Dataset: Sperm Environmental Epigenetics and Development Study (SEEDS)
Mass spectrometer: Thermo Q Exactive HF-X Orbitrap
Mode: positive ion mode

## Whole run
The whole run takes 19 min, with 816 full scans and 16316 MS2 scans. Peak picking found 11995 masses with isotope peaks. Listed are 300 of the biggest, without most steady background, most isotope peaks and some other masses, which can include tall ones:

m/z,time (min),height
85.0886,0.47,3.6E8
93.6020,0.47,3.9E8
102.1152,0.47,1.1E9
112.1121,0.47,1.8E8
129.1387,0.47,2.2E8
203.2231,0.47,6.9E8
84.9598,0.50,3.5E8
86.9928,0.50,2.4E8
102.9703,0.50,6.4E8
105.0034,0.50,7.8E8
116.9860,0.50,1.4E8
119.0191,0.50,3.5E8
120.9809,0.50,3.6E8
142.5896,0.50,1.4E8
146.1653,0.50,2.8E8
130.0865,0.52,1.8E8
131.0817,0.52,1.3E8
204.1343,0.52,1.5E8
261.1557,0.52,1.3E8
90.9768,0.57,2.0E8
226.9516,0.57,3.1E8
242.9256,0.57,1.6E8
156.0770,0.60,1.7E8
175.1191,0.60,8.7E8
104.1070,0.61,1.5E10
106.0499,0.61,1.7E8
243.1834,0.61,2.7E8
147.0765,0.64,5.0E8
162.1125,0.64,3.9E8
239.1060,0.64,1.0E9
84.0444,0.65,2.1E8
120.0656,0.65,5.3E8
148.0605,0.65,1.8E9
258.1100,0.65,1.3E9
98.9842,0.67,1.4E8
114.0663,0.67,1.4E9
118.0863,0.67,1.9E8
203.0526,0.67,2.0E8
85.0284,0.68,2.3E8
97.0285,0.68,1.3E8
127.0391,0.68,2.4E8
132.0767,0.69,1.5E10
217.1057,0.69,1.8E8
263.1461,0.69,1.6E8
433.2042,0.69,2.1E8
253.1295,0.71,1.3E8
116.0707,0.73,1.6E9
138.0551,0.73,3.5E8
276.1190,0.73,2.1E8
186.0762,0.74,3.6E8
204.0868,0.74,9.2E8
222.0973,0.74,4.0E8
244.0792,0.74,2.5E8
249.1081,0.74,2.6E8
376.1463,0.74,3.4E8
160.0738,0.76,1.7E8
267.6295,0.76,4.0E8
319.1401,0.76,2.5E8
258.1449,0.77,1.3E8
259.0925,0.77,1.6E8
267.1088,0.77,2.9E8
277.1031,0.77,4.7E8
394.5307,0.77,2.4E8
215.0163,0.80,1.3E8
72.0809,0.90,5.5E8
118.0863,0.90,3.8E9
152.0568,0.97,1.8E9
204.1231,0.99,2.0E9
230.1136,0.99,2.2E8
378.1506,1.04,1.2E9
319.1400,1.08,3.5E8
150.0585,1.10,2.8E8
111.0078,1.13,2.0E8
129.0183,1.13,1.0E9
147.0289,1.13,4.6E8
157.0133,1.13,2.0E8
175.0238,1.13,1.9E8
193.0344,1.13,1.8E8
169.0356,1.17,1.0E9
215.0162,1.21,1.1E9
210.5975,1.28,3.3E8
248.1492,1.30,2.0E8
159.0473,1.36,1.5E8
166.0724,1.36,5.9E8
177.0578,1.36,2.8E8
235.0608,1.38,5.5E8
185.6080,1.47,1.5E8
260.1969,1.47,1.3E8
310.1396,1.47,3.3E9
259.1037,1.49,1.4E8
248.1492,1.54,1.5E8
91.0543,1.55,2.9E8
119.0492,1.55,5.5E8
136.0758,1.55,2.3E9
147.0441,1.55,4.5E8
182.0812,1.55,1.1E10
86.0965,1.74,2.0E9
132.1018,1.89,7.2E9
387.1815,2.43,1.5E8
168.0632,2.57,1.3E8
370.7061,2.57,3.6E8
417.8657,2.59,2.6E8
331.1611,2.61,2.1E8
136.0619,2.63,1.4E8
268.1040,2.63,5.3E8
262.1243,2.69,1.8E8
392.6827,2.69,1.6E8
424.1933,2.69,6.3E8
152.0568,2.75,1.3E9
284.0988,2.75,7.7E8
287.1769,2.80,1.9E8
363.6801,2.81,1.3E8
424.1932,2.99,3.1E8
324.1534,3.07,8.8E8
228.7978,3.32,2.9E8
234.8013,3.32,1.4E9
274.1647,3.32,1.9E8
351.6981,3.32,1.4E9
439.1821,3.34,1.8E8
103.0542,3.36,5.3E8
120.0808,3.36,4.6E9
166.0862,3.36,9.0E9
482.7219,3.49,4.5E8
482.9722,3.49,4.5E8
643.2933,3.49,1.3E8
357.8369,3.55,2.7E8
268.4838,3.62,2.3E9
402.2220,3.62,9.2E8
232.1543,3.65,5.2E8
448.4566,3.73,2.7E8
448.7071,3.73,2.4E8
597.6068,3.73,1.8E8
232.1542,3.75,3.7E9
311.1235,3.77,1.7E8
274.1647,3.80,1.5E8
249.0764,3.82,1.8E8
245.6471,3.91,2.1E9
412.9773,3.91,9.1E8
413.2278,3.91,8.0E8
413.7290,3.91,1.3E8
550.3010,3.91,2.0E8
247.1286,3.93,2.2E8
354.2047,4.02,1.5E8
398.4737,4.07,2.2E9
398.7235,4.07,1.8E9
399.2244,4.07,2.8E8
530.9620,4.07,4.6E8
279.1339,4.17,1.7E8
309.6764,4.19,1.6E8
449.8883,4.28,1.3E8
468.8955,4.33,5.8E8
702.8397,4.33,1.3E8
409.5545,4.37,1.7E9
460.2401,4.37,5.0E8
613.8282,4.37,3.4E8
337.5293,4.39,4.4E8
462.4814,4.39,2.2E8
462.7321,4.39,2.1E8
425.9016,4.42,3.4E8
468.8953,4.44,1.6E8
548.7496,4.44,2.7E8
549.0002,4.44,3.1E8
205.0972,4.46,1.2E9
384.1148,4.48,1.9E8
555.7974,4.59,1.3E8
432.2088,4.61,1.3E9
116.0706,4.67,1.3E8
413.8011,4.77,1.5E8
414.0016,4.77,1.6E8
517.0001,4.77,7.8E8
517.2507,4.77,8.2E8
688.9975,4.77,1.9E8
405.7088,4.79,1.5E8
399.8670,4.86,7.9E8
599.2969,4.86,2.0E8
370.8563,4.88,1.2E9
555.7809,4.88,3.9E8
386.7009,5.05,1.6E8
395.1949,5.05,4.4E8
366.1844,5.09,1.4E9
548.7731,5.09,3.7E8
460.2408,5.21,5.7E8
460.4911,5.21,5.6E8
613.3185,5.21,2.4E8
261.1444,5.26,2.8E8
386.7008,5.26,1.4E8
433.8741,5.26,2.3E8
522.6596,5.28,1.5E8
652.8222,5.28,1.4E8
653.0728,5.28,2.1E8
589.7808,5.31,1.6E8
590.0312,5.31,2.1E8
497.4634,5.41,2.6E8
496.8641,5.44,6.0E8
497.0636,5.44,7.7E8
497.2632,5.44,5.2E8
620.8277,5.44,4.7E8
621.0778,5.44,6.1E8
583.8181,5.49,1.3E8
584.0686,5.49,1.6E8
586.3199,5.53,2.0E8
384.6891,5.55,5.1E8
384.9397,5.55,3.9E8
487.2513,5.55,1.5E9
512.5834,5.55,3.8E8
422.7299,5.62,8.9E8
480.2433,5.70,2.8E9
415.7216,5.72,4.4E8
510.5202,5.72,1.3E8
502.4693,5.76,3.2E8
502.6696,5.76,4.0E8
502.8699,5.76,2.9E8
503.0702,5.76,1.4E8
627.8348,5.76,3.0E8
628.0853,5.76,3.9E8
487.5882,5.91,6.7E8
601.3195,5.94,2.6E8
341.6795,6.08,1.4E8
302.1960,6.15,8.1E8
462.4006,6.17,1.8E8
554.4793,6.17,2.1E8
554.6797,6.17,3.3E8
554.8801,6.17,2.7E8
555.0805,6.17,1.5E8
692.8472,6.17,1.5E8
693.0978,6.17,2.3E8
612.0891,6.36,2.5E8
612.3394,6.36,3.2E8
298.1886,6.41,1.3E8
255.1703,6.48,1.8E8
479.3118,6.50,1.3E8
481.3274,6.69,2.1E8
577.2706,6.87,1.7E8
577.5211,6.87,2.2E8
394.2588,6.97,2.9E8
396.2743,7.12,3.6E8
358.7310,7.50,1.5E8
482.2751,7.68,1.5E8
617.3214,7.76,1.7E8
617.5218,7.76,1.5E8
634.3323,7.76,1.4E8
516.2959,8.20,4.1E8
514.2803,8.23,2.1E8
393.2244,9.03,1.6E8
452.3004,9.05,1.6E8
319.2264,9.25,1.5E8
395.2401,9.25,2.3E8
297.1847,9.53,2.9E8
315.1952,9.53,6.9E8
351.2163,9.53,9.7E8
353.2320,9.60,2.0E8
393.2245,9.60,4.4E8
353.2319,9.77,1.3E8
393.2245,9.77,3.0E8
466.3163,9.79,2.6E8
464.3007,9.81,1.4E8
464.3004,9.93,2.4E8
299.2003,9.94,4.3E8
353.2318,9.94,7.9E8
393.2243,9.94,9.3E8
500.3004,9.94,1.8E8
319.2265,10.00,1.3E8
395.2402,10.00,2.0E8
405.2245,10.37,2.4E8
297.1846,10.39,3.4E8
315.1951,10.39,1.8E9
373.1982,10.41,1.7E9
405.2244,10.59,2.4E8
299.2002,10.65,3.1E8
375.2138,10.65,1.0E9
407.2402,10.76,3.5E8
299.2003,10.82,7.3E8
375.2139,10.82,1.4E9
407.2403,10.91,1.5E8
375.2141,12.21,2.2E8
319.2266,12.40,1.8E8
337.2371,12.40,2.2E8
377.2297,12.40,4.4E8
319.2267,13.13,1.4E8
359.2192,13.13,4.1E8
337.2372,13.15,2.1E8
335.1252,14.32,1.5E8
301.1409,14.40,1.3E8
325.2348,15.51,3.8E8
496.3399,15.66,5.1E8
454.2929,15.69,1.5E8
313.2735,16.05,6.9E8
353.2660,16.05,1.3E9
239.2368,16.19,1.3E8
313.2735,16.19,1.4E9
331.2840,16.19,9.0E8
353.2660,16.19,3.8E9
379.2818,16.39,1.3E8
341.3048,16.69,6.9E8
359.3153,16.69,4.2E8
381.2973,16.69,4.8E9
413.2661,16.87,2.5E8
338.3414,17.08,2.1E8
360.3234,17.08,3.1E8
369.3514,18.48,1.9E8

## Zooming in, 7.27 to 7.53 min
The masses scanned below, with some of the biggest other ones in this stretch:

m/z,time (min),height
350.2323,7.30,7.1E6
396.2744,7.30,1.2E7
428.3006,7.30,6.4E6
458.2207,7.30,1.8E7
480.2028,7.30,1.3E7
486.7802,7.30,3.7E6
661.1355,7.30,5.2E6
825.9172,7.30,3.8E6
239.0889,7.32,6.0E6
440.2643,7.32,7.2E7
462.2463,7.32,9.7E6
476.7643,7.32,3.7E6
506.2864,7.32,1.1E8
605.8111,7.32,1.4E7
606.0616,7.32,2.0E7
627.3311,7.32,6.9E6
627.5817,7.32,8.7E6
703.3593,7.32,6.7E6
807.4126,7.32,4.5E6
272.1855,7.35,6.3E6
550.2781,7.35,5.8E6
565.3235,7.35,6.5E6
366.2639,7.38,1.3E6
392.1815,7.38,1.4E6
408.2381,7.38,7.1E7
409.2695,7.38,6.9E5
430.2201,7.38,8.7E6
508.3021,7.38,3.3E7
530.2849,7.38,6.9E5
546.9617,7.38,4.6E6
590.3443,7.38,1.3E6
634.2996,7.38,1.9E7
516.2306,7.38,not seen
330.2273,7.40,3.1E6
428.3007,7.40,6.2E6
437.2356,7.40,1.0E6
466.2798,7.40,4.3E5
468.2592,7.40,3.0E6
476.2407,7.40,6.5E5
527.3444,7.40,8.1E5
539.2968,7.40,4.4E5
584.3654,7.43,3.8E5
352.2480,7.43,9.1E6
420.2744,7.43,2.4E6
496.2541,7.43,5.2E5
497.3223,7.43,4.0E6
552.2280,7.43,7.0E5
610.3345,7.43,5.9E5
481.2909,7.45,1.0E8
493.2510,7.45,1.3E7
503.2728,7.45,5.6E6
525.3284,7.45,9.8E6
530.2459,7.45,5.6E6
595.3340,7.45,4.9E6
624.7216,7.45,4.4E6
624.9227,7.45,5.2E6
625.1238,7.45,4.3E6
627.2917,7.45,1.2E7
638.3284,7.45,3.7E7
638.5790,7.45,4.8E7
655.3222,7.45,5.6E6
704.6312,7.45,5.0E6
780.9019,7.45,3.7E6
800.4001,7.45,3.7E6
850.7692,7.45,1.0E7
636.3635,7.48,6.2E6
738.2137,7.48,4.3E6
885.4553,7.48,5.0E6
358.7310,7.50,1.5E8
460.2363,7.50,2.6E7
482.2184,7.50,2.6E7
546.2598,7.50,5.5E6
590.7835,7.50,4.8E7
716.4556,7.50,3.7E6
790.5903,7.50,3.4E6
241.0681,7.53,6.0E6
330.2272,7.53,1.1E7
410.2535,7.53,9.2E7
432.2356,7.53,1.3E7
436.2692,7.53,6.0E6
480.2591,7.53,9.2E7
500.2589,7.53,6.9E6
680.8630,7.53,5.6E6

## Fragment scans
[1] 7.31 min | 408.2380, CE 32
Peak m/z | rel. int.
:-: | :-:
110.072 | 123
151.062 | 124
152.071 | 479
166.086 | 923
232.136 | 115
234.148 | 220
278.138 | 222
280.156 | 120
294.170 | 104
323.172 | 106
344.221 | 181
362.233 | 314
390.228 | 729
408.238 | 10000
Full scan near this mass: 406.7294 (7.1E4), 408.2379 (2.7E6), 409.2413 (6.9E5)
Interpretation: C22H34NO6+; most likely C22H33NO6 as [M+H]+. No structure assigned. Confidence 0.86.
Fragment ions: 151.062 C8H9NO2+•; 152.071 C8H10NO2+; 166.086 C9H12NO2+; 234.148 C14H20NO2+; 294.170 C16H24NO4+; 323.172 C17H25NO5+•; 344.221 C21H30NO3+ loss of CH2O2 + H2O; 362.233 C21H32NO4+ loss of CH2O2; 390.228 C22H32NO5+ loss of H2O; 408.238 C22H34NO6+ precursor

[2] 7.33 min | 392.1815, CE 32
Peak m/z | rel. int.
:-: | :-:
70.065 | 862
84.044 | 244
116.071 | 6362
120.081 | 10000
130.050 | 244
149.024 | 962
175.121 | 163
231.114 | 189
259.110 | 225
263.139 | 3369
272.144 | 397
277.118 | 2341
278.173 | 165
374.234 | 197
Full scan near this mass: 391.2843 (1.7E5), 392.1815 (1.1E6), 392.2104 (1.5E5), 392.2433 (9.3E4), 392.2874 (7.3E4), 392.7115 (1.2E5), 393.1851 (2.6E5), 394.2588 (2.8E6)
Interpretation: C19H26N3O6+; most likely C19H25N3O6 as [M+H]+. No structure assigned. Confidence 1.00. Class: Carboxylic acids and derivatives.
Fragment ions: 70.065 C4H8N+; 116.071 C5H10NO2+; 120.081 C8H10N+; 149.024 C8H5O3+; 263.139 C14H19N2O3+; 277.118 C14H17N2O4+
Structure candidates for C19H25N3O6 [M+H]+, most likely first: NC(CCC(=O)NC(Cc1ccccc1)C(=O)N1CCCC1C(=O)O)C(=O)O (in silico) (20%); none of these (80%)

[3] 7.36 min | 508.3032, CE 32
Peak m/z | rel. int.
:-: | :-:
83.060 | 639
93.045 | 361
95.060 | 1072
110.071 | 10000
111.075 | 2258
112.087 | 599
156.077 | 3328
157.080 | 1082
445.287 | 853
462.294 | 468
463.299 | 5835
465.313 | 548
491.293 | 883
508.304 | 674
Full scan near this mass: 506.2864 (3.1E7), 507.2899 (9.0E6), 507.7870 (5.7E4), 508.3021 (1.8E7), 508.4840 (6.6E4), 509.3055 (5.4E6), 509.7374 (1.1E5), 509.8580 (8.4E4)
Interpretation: C26H42N3O7+; most likely C26H41N3O7 as [M+H]+. No structure assigned. A better scan would help confirm this. Confidence 0.73.
Fragment ions: 83.060 C4H7N2+; 95.060 C5H7N2+; 110.071 C5H8N3+; 112.087 C5H10N3+; 156.077 C6H10N3O2+; 508.304 C26H42N3O7+ precursor

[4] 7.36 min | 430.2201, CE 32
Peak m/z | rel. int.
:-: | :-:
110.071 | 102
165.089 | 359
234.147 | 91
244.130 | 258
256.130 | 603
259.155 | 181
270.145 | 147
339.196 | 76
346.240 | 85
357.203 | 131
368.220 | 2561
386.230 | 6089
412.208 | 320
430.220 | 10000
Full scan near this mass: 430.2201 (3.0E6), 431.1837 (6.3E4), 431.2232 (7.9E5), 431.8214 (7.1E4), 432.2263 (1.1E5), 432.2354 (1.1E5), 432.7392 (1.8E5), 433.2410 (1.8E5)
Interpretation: Appears at about the same time as scan 1, and together they fit one molecule, C22H33NO6, as [M+H]+ there and [M+Na]+ here. The ion is then C22H33NNaO6+.
Fragment ions: 165.089 C8H14NaO2+; 244.130 C13H19NNaO2+; 256.130 C14H19NNaO2+; 368.220 C21H31NNaO3+ loss of CH2O3; 386.230 C21H33NNaO4+ loss of CO2; 430.220 C22H33NNaO6+ precursor

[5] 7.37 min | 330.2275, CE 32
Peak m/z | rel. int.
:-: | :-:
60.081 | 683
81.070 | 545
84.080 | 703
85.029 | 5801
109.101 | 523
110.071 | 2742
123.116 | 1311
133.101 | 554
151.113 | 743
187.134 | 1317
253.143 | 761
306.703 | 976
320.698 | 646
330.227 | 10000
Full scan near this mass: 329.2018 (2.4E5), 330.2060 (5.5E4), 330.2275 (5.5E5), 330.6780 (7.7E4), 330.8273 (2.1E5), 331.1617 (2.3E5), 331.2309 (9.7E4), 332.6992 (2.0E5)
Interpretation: Fragments are those of a acylcarnitine. Mass fits CAR 10:1;O, C17H31NO5, as [M+H]+. Only the carbons, unsaturation and extra oxygens of the chain are known.
Fragment ions: 60.081 C3H10N+; 81.070 C6H9+; 84.080 C5H10N+; 85.029 C4H5O2+; 109.101 C8H13+; 123.116 C9H15+; 133.101 C10H13+; 151.113 C10H15O+; 187.134 C10H19O3+; 253.143 C14H21O4+; 330.227 C17H32NO5+ precursor

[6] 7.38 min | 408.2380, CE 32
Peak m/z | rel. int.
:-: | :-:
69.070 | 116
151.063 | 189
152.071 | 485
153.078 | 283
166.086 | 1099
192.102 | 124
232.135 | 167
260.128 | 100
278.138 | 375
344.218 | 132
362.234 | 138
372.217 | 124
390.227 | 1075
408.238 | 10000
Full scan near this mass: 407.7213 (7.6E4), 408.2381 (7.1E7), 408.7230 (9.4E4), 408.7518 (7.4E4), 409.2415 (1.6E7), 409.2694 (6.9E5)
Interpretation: C22H34NO6+; most likely C22H33NO6 as [M+H]+. No structure assigned. Confidence 0.87.
Fragment ions: 69.070 C5H9+; 151.063 C8H9NO2+•; 152.071 C8H10NO2+; 153.078 C8H11NO2+•; 166.086 C9H12NO2+; 192.102 C11H14NO2+; 260.128 C15H18NO3+; 278.138 C15H20NO4+; 362.234 C21H32NO4+ loss of CH2O2; 372.217 C22H30NO4+ loss of 2 H2O; 390.227 C22H32NO5+ loss of H2O; 408.238 C22H34NO6+ precursor

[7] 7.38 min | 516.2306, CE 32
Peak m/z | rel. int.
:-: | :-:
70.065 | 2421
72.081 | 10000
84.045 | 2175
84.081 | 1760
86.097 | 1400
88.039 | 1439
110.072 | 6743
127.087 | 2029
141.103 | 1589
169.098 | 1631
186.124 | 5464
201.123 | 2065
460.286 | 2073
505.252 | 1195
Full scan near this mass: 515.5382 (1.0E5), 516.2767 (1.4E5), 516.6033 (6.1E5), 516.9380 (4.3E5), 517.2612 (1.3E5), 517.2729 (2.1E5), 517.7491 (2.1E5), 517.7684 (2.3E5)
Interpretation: Small ions: 141.103 C7H13N2O+, 127.087 C6H11N2O+, 110.072 C5H8N3+, 88.039 C3H6NO2+, 86.097 C5H12N+, 84.081 C5H10N+, 84.045 C4H6NO+, 72.081 C4H10N+, 70.065 C4H8N+.

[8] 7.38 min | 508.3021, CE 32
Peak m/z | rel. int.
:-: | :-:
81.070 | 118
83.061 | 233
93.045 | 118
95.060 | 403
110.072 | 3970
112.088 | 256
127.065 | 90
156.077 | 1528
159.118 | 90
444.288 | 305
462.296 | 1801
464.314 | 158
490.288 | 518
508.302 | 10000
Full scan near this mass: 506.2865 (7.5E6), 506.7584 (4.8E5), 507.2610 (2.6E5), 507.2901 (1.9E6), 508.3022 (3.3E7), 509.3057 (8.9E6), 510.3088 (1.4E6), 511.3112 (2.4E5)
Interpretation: Ion formula probably C26H42N3O7+. Confidence 0.75.
Fragment ions: 83.061 C4H7N2+; 95.060 C5H7N2+; 110.072 C5H8N3+; 112.088 C5H10N3+; 156.077 C6H10N3O2+; 462.296 C25H40N3O5+ loss of CH2O2; 508.302 C26H42N3O7+ precursor

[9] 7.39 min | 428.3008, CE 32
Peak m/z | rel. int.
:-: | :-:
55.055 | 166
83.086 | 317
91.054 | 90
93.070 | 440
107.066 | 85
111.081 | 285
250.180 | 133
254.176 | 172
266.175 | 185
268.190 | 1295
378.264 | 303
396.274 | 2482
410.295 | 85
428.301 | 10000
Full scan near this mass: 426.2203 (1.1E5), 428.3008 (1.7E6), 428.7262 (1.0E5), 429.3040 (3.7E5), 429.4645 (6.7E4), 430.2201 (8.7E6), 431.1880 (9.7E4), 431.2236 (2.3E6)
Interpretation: C23H42NO6+; most likely C23H41NO6 as [M+H]+. No structure assigned. Confidence 0.87.
Fragment ions: 55.055 C4H7+; 83.086 C6H11+; 93.070 C7H9+; 111.081 C7H11O+; 250.180 C15H24NO2+; 254.176 C14H24NO3+; 266.175 C15H24NO3+; 268.190 C15H26NO3+; 378.264 C22H36NO4+; 396.274 C22H38NO5+ loss of CH4O; 428.301 C23H42NO6+ precursor
Structure candidates for C23H41NO6 [M+H]+, most likely first: CCC1OC(=O)C(C)C(=O)C(C)C(C)C(C)(OC)CC(C)C(=N)C(C)C(O)C1(C)O (6%); CCC1OC(=O)C(C)C(=O)C(C)CC(C)(OC)CC(C)C(=NC)C(C)C(O)C1(C)O (4%); none of these (90%)

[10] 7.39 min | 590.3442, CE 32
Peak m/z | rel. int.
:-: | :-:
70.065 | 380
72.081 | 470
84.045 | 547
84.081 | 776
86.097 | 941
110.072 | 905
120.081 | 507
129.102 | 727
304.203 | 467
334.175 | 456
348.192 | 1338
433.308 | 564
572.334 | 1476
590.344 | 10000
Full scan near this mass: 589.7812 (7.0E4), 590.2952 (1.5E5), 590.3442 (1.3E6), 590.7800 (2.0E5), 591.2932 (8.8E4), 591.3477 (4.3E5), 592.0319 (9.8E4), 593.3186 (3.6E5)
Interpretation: Losses from the precursor: H2O to 572.334. Tentative formulas, best first: C31H48N3O8+ 0.77. The first would be C31H47N3O8 as [M+H]+. Assuming C31H48N3O8+: assigned product ions: 572.334 C31H46N3O7+, 433.308 C25H41N2O4+, 348.192 C18H26N3O4+, 304.203 C17H26N3O2+, 129.102 C6H13N2O+, 120.081 C8H10N+, 110.072 C5H8N3+, 86.097 C5H12N+, 84.081 C5H10N+, 84.045 C4H6NO+, 72.081 C4H10N+, 70.065 C4H8N+.

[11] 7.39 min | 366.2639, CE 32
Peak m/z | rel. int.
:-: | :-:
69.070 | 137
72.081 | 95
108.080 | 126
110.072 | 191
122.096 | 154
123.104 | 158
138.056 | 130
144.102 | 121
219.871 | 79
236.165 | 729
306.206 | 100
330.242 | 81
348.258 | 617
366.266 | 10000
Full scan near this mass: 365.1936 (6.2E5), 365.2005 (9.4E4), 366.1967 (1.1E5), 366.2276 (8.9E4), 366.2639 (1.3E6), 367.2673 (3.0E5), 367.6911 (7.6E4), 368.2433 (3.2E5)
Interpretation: Ion formula C21H36NO4+; adduct and structure open. Confidence 0.99.
Fragment ions: 69.070 C5H9+; 72.081 C4H10N+; 108.080 C7H10N+; 122.096 C8H12N+; 138.056 C7H8NO2+; 144.102 C7H14NO2+; 236.165 C14H22NO2+; 306.206 C18H28NO3+ loss of C3H8O; 330.242 C21H32NO2+ loss of 2 H2O; 366.266 C21H36NO4+ precursor

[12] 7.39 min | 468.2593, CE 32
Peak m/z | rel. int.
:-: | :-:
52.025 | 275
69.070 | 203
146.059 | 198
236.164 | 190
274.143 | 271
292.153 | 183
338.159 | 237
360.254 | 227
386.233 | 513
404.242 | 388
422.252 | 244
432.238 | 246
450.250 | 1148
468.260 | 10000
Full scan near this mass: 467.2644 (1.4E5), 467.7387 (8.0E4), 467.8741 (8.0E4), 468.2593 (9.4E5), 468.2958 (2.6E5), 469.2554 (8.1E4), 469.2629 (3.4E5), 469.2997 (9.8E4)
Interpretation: Ion formula probably C24H38NO8+. Confidence 0.78.
Fragment ions: 69.070 C5H9+; 146.059 C9H8NO+; 236.164 C14H22NO2+; 274.143 C16H20NO3+; 360.254 C22H34NO3+; 386.233 C23H32NO4+; 404.242 C23H34NO5+ loss of CH2O2 + H2O; 432.238 C24H34NO6+ loss of 2 H2O; 450.250 C24H36NO7+ loss of H2O; 468.260 C24H38NO8+ precursor

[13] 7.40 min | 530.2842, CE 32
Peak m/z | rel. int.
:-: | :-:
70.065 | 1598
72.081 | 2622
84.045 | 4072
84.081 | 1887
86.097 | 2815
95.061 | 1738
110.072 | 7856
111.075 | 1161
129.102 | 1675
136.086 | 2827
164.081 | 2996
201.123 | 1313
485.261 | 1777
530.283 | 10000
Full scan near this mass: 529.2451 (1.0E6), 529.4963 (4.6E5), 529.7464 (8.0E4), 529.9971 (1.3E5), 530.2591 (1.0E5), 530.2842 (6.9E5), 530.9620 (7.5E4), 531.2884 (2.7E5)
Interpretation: Appears at about the same time as scan 3, and the two masses fit one molecule, C26H41N3O7, as [M+H]+ there and [M+Na]+ here. That would make the ion C26H41N3NaO7+.
Fragment ions: 70.065 C4H8N+; 72.081 C4H10N+; 84.045 C4H6NO+; 84.081 C5H10N+; 86.097 C5H12N+; 95.061 C5H7N2+; 110.072 C5H8N3+; 129.102 C6H13N2O+; 164.081 C8H10N3O+; 201.123 C9H17N2O3+; 485.261 C25H38N2NaO6+ loss of CH3NO; 530.283 C26H41N3NaO7+ precursor

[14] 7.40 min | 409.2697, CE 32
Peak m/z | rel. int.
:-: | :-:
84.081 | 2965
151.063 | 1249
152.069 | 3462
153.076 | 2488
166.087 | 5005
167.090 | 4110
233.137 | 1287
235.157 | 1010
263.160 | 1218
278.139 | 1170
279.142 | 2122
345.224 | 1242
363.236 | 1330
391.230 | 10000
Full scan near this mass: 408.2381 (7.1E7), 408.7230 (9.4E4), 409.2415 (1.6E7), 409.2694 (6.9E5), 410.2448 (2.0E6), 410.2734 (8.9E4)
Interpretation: Ion formula C22H37N2O5+; adduct and structure open. A better scan would help confirm this. The spectrum may be mixed.

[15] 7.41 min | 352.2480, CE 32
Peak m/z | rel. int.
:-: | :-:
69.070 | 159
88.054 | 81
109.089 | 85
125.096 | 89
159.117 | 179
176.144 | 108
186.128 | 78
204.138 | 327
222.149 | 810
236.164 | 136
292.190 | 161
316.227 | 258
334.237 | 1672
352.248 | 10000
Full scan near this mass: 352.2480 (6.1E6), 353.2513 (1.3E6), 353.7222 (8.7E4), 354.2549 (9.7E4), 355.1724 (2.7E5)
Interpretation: Ion formula C20H34NO4+; adduct and structure open. Confidence 1.00.
Fragment ions: 69.070 C5H9+; 125.096 C8H13O+; 159.117 C12H15+; 176.144 C12H18N+; 186.128 C13H16N+; 204.138 C13H18NO+; 222.149 C13H20NO2+; 236.164 C14H22NO2+; 316.227 C20H30NO2+ loss of 2 H2O; 334.237 C20H32NO3+ loss of H2O; 352.248 C20H34NO4+ precursor

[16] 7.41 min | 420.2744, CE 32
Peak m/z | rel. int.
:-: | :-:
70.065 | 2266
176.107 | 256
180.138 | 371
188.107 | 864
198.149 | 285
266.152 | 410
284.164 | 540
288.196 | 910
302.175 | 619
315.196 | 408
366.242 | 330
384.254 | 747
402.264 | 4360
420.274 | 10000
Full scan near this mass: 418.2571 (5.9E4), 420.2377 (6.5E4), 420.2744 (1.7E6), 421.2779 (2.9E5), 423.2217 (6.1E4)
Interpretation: Ion formula C24H38NO5+; adduct and structure open. Confidence 0.98.
Fragment ions: 70.065 C4H8N+; 176.107 C11H14NO+; 180.138 C11H18NO+; 188.107 C12H14NO+; 198.149 C11H20NO2+; 288.196 C18H26NO2+; 302.175 C18H24NO3+; 315.196 C20H27O3+; 366.242 C24H32NO2+ loss of 3 H2O; 384.254 C24H34NO3+ loss of 2 H2O; 402.264 C24H36NO4+ loss of H2O; 420.274 C24H38NO5+ precursor

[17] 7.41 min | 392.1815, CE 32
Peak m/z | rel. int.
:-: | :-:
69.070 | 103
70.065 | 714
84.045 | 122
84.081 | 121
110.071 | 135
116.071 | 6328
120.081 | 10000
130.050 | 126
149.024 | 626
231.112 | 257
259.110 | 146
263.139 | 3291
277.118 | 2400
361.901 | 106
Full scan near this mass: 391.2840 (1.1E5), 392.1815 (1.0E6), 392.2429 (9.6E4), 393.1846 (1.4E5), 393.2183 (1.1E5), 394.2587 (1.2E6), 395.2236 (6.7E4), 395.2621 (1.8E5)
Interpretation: C19H26N3O6+; most likely C19H25N3O6 as [M+H]+. No structure assigned. Confidence 1.00.
Fragment ions: 70.065 C4H8N+; 116.071 C5H10NO2+; 120.081 C8H10N+; 149.024 C8H5O3+; 263.139 C14H19N2O3+; 277.118 C14H17N2O4+
Structure candidates for C19H25N3O6 [M+H]+, most likely first: NC(CCC(=O)NC(Cc1ccccc1)C(=O)N1CCCC1C(=O)O)C(=O)O (in silico) (20%); none of these (80%)

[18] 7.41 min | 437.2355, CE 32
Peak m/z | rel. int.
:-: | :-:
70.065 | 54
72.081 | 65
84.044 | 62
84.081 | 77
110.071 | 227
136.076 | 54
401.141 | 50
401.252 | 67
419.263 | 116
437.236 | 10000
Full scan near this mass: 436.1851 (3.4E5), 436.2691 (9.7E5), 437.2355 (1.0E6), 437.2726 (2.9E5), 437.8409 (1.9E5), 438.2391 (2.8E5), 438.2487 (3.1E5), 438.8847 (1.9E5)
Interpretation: Small ions: 136.076 C8H10NO+, 110.071 C5H8N3+, 84.081 C5H10N+, 84.044 C4H6NO+, 72.081 C4H10N+, 70.065 C4H8N+.

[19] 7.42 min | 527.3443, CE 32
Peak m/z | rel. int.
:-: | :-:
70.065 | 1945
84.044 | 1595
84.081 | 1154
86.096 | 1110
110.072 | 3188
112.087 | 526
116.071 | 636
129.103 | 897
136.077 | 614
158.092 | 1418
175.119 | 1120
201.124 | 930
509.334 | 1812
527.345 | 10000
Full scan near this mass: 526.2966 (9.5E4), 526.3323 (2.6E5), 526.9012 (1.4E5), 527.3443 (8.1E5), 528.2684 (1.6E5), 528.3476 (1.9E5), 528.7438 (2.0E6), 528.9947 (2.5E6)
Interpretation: Ion formula probably C26H47N4O7+. Confidence 0.56.
Fragment ions: 70.065 C4H8N+; 84.044 C4H6NO+; 84.081 C5H10N+; 86.096 C5H12N+; 110.072 C5H8N3+; 112.087 C5H10N3+; 116.071 C5H10NO2+; 129.103 C6H13N2O+; 136.077 C8H10NO+; 158.092 C6H12N3O2+; 175.119 C6H15N4O2+; 201.124 C9H17N2O3+; 509.334 C26H45N4O6+ loss of H2O; 527.345 C26H47N4O7+ precursor

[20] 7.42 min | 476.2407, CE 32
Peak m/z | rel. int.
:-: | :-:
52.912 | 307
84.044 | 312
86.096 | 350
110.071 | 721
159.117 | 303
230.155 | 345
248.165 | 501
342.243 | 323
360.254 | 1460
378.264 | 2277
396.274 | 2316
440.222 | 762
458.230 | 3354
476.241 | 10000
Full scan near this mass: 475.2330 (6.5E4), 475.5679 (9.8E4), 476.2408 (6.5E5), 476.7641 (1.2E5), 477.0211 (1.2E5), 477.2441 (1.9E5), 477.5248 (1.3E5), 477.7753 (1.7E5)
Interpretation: Ion formula probably C24H39KNO6+. Another ion of the same compound would help confirm this. Confidence 0.66.
Fragment ions: 84.044 C4H6NO+; 86.096 C5H12N+; 159.117 C12H15+; 248.165 C15H22NO2+; 342.243 C22H32NO2+; 360.254 C22H34NO3+; 378.264 C22H36NO4+ loss of C2H3KO2; 396.274 C22H38NO5+ loss of C2HKO; 458.230 C24H37KNO5+ loss of H2O; 476.241 C24H39KNO6+ precursor

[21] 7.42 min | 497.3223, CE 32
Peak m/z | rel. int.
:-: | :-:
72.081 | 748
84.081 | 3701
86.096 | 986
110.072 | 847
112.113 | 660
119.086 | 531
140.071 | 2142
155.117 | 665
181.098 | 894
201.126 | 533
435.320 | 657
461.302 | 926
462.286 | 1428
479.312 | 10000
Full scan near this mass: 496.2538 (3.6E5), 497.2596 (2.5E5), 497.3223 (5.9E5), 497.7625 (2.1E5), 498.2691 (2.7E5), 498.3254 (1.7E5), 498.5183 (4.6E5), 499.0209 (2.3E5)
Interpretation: Ion formula probably C26H45N2O7+. Confidence 0.83. The spectrum may be mixed.
Fragment ions: 72.081 C4H10N+; 84.081 C5H10N+; 86.096 C5H12N+; 112.113 C7H14N+; 119.086 C9H11+; 140.071 C7H10NO2+; 155.117 C8H15N2O+; 181.098 C9H13N2O2+; 461.302 C26H41N2O5+ loss of 2 H2O; 462.286 C26H40NO6+ loss of H2O + NH3; 479.312 C26H43N2O6+ loss of H2O

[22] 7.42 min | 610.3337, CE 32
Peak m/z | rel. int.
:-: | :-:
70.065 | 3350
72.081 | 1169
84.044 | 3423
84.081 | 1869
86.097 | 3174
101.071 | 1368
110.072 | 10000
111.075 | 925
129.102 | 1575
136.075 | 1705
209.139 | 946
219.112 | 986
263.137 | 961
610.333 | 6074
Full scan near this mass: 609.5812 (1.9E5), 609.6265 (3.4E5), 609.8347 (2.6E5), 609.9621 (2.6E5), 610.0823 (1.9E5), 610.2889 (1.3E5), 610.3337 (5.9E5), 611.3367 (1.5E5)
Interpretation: Small ions: 129.102 C6H13N2O+, 110.072 C5H8N3+, 101.071 C4H9N2O+, 86.097 C5H12N+, 84.081 C5H10N+, 84.044 C4H6NO+, 72.081 C4H10N+, 70.065 C4H8N+. The spectrum may be mixed.

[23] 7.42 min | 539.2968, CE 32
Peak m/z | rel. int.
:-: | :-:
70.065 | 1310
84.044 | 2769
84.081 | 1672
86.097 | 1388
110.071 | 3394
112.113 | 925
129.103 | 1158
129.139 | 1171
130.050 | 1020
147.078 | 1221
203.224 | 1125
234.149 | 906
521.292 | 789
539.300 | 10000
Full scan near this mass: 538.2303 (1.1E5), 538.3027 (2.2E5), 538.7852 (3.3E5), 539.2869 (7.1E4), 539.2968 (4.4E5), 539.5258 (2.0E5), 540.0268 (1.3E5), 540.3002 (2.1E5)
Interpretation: Small ions: 130.050 C5H8NO3+, 129.139 C7H17N2+, 129.103 C6H13N2O+, 112.113 C7H14N+, 110.071 C5H8N3+, 86.097 C5H12N+, 84.081 C5H10N+, 84.044 C4H6NO+, 70.065 C4H8N+. The spectrum may be mixed.

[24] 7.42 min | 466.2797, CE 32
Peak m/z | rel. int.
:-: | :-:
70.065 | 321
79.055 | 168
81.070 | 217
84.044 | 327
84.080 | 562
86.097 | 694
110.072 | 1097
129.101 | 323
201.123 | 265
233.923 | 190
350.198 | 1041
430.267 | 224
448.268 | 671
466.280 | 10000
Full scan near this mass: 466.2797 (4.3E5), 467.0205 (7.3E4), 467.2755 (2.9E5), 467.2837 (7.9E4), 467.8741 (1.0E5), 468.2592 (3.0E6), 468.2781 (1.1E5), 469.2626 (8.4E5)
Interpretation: Losses from the precursor: H2O to 448.268. Small ions: 86.097 C5H12N+, 84.080 C5H10N+, 84.044 C4H6NO+, 81.070 C6H9+, 70.065 C4H8N+.

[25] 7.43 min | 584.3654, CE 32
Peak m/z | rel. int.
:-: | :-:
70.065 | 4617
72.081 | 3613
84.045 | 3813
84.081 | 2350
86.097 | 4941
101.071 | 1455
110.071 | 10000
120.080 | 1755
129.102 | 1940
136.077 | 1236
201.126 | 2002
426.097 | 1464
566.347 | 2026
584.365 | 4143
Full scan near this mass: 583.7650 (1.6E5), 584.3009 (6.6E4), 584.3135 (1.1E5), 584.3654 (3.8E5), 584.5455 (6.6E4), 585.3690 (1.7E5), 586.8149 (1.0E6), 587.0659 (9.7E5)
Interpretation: Ion formula probably C28H50N5O8+. Confidence 0.51. The spectrum may be mixed.
Fragment ions: 70.065 C4H8N+; 72.081 C4H10N+; 84.045 C4H6NO+; 84.081 C5H10N+; 86.097 C5H12N+; 101.071 C4H9N2O+; 110.071 C5H8N3+; 120.080 C8H10N+; 129.102 C6H13N2O+; 136.077 C8H10NO+; 201.126 C12H15N3+•; 584.365 C28H50N5O8+ precursor

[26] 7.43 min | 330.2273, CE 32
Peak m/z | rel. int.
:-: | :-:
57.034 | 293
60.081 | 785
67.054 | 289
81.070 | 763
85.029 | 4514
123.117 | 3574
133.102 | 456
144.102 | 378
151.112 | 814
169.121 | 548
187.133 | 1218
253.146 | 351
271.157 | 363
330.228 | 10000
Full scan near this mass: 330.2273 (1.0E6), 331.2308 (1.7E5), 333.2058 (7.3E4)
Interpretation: Lipid: CAR 10:1;O (C17H31NO5, [M+H]+).
Fragment ions: 57.034 C3H5O+; 60.081 C3H10N+; 67.054 C5H7+; 81.070 C6H9+; 85.029 C4H5O2+; 123.117 C9H15+; 133.102 C10H13+; 144.102 C7H14NO2+; 151.112 C10H15O+; 187.133 C10H19O3+; 330.228 C17H32NO5+ precursor

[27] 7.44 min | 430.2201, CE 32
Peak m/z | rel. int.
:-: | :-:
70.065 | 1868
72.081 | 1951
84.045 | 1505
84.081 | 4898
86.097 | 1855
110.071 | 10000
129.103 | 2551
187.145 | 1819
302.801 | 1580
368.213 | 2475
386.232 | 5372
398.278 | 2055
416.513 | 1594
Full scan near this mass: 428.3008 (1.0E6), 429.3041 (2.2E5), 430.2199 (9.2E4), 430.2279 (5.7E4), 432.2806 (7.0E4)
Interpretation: Appears at about the same time as scan 1, and together they fit one molecule, C22H33NO6, as [M+H]+ there and [M+Na]+ here. The ion is then C22H33NNaO6+.

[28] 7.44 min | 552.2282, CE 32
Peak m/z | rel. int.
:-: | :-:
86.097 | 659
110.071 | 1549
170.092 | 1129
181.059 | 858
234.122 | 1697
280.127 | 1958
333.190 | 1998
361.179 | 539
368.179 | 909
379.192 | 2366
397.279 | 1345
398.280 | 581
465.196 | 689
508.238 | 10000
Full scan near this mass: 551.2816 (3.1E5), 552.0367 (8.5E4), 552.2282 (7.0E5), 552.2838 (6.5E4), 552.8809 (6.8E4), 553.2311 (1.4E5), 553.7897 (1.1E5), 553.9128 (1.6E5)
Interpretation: Losses from the precursor: CO2 to 508.238. Small ions: 170.092 C7H12N3O2+, 110.071 C5H8N3+, 86.097 C5H12N+. Tentative formulas, best first: C20H40N3NaO11P+ 0.09; C23H39N5NaO5S2+ 0.08.

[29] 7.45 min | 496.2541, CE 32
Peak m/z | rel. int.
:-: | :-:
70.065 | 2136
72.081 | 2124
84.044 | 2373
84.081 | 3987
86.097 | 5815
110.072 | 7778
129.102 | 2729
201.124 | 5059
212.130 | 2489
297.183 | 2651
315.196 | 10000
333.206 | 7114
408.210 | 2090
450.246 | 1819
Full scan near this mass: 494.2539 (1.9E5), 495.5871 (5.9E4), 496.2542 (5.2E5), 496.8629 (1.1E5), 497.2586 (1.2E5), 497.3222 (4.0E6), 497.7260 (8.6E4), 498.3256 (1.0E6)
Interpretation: Small ions: 129.102 C6H13N2O+, 86.097 C5H12N+, 84.081 C5H10N+, 84.044 C4H6NO+, 72.081 C4H10N+, 70.065 C4H8N+.

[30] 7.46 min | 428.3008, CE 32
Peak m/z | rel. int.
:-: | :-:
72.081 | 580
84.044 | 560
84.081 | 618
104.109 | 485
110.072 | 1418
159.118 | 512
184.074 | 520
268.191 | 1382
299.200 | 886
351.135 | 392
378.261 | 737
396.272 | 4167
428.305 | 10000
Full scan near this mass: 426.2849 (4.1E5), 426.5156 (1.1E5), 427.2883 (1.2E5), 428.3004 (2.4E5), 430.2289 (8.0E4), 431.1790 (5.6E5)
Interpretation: Small ions: 84.081 C5H10N+, 84.044 C4H6NO+, 72.081 C4H10N+.

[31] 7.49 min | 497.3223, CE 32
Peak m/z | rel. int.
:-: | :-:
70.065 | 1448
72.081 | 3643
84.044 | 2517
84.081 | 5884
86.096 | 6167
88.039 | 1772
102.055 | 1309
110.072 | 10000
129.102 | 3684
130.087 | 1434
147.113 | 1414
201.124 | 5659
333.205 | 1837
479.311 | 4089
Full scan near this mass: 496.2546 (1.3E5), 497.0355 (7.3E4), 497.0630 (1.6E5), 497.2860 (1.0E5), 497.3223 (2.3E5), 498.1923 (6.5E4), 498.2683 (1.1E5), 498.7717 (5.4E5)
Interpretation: Ion formula probably C26H45N2O7+. A better scan would help confirm this. Confidence 0.81. The spectrum may be mixed.
Fragment ions: 70.065 C4H8N+; 72.081 C4H10N+; 84.044 C4H6NO+; 84.081 C5H10N+; 86.096 C5H12N+; 88.039 C3H6NO2+; 102.055 C4H8NO2+; 129.102 C6H13N2O+; 130.087 C6H12NO2+; 147.113 C6H15N2O2+; 201.124 C9H17N2O3+; 479.311 C26H43N2O6+ loss of H2O

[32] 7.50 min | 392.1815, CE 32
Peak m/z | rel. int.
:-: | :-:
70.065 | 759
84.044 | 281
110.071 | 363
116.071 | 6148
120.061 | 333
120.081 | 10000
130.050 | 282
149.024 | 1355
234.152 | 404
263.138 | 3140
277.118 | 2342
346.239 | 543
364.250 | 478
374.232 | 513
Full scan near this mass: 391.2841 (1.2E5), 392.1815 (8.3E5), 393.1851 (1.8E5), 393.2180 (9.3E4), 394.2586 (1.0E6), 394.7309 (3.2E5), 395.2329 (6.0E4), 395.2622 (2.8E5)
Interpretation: C19H26N3O6+; most likely C19H25N3O6 as [M+H]+. No structure assigned. Confidence 0.98. Class: Carboxylic acids and derivatives.
Fragment ions: 70.065 C4H8N+; 116.071 C5H10NO2+; 120.081 C8H10N+; 149.024 C8H5O3+; 277.118 C14H17N2O4+
Structure candidates for C19H25N3O6 [M+H]+, most likely first: NC(CCC(=O)NC(Cc1ccccc1)C(=O)N1CCCC1C(=O)O)C(=O)O (in silico) (20%); none of these (80%)

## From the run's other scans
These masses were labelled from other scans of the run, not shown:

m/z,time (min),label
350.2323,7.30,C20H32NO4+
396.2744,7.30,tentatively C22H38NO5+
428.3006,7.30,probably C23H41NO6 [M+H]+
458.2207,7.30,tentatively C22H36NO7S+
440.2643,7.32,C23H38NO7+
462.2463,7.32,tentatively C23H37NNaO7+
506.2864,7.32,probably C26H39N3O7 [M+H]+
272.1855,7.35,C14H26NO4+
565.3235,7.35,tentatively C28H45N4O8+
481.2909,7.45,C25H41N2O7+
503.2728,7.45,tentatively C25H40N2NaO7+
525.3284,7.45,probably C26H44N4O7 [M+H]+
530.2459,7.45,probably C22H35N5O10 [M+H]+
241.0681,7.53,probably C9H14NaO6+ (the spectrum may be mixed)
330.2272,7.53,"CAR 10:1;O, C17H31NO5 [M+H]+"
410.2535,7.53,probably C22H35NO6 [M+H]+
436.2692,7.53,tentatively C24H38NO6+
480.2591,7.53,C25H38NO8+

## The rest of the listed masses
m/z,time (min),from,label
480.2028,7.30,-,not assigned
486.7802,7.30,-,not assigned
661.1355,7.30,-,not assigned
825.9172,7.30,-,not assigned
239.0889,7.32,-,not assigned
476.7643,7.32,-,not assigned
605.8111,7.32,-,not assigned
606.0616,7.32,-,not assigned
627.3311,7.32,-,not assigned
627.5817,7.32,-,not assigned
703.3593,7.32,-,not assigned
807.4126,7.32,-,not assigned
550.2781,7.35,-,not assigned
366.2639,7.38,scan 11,C21H36NO4+
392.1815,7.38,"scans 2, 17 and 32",probably C19H25N3O6 [M+H]+
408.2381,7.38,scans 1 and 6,probably C22H33NO6 [M+H]+
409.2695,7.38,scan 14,probably C22H37N2O5+ (the spectrum may be mixed)
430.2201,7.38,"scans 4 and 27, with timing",probably [M+Na]+ of the molecule that gives 408.2381 (C22H33NO6)
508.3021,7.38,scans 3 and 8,probably C26H41N3O7 [M+H]+
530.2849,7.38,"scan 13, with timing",probably [M+Na]+ of the molecule that gives 508.3021 (C26H41N3O7)
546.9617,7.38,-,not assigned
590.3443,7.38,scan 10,not assigned
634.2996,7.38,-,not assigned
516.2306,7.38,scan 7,not assigned
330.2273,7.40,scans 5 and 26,"CAR 10:1;O, C17H31NO5 [M+H]+"
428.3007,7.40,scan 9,probably C23H41NO6 [M+H]+
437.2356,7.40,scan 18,not assigned
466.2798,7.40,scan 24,not assigned
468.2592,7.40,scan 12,tentatively C24H38NO8+
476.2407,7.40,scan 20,tentatively C24H39KNO6+
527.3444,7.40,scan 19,tentatively C26H47N4O7+
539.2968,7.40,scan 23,not assigned
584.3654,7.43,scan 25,tentatively C28H50N5O8+ (the spectrum may be mixed)
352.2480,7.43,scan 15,C20H34NO4+
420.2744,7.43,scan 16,C24H38NO5+
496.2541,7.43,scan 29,not assigned
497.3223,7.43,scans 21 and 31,tentatively C26H45N2O7+ (the spectrum may be mixed)
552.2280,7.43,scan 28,not assigned
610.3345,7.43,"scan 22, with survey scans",probably an isotope peak of 609.3300
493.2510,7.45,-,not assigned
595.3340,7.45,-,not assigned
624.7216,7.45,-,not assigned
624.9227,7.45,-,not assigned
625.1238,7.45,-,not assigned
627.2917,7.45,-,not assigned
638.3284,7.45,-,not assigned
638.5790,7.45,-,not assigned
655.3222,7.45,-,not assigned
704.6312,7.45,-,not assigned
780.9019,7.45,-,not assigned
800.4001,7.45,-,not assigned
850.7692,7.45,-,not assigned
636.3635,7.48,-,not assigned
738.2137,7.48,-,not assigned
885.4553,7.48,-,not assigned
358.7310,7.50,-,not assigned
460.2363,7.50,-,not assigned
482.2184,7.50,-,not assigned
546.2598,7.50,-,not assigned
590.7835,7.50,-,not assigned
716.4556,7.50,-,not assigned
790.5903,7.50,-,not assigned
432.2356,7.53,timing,probably [M+Na]+ of the molecule that gives 410.2535 (C22H35NO6)
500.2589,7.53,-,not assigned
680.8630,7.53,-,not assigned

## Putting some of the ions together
- At 7.38 min, 2 masses probably come from one molecule, C22H33NO6: 408.2381 [M+H]+ and 430.2201 [M+Na]+.
- At 7.38 min, 2 masses probably come from one molecule, C26H41N3O7: 508.3021 [M+H]+ and 530.2849 [M+Na]+.
- At 7.53 min, 2 masses probably come from one molecule, C22H35NO6: 410.2535 [M+H]+ and 432.2356 [M+Na]+.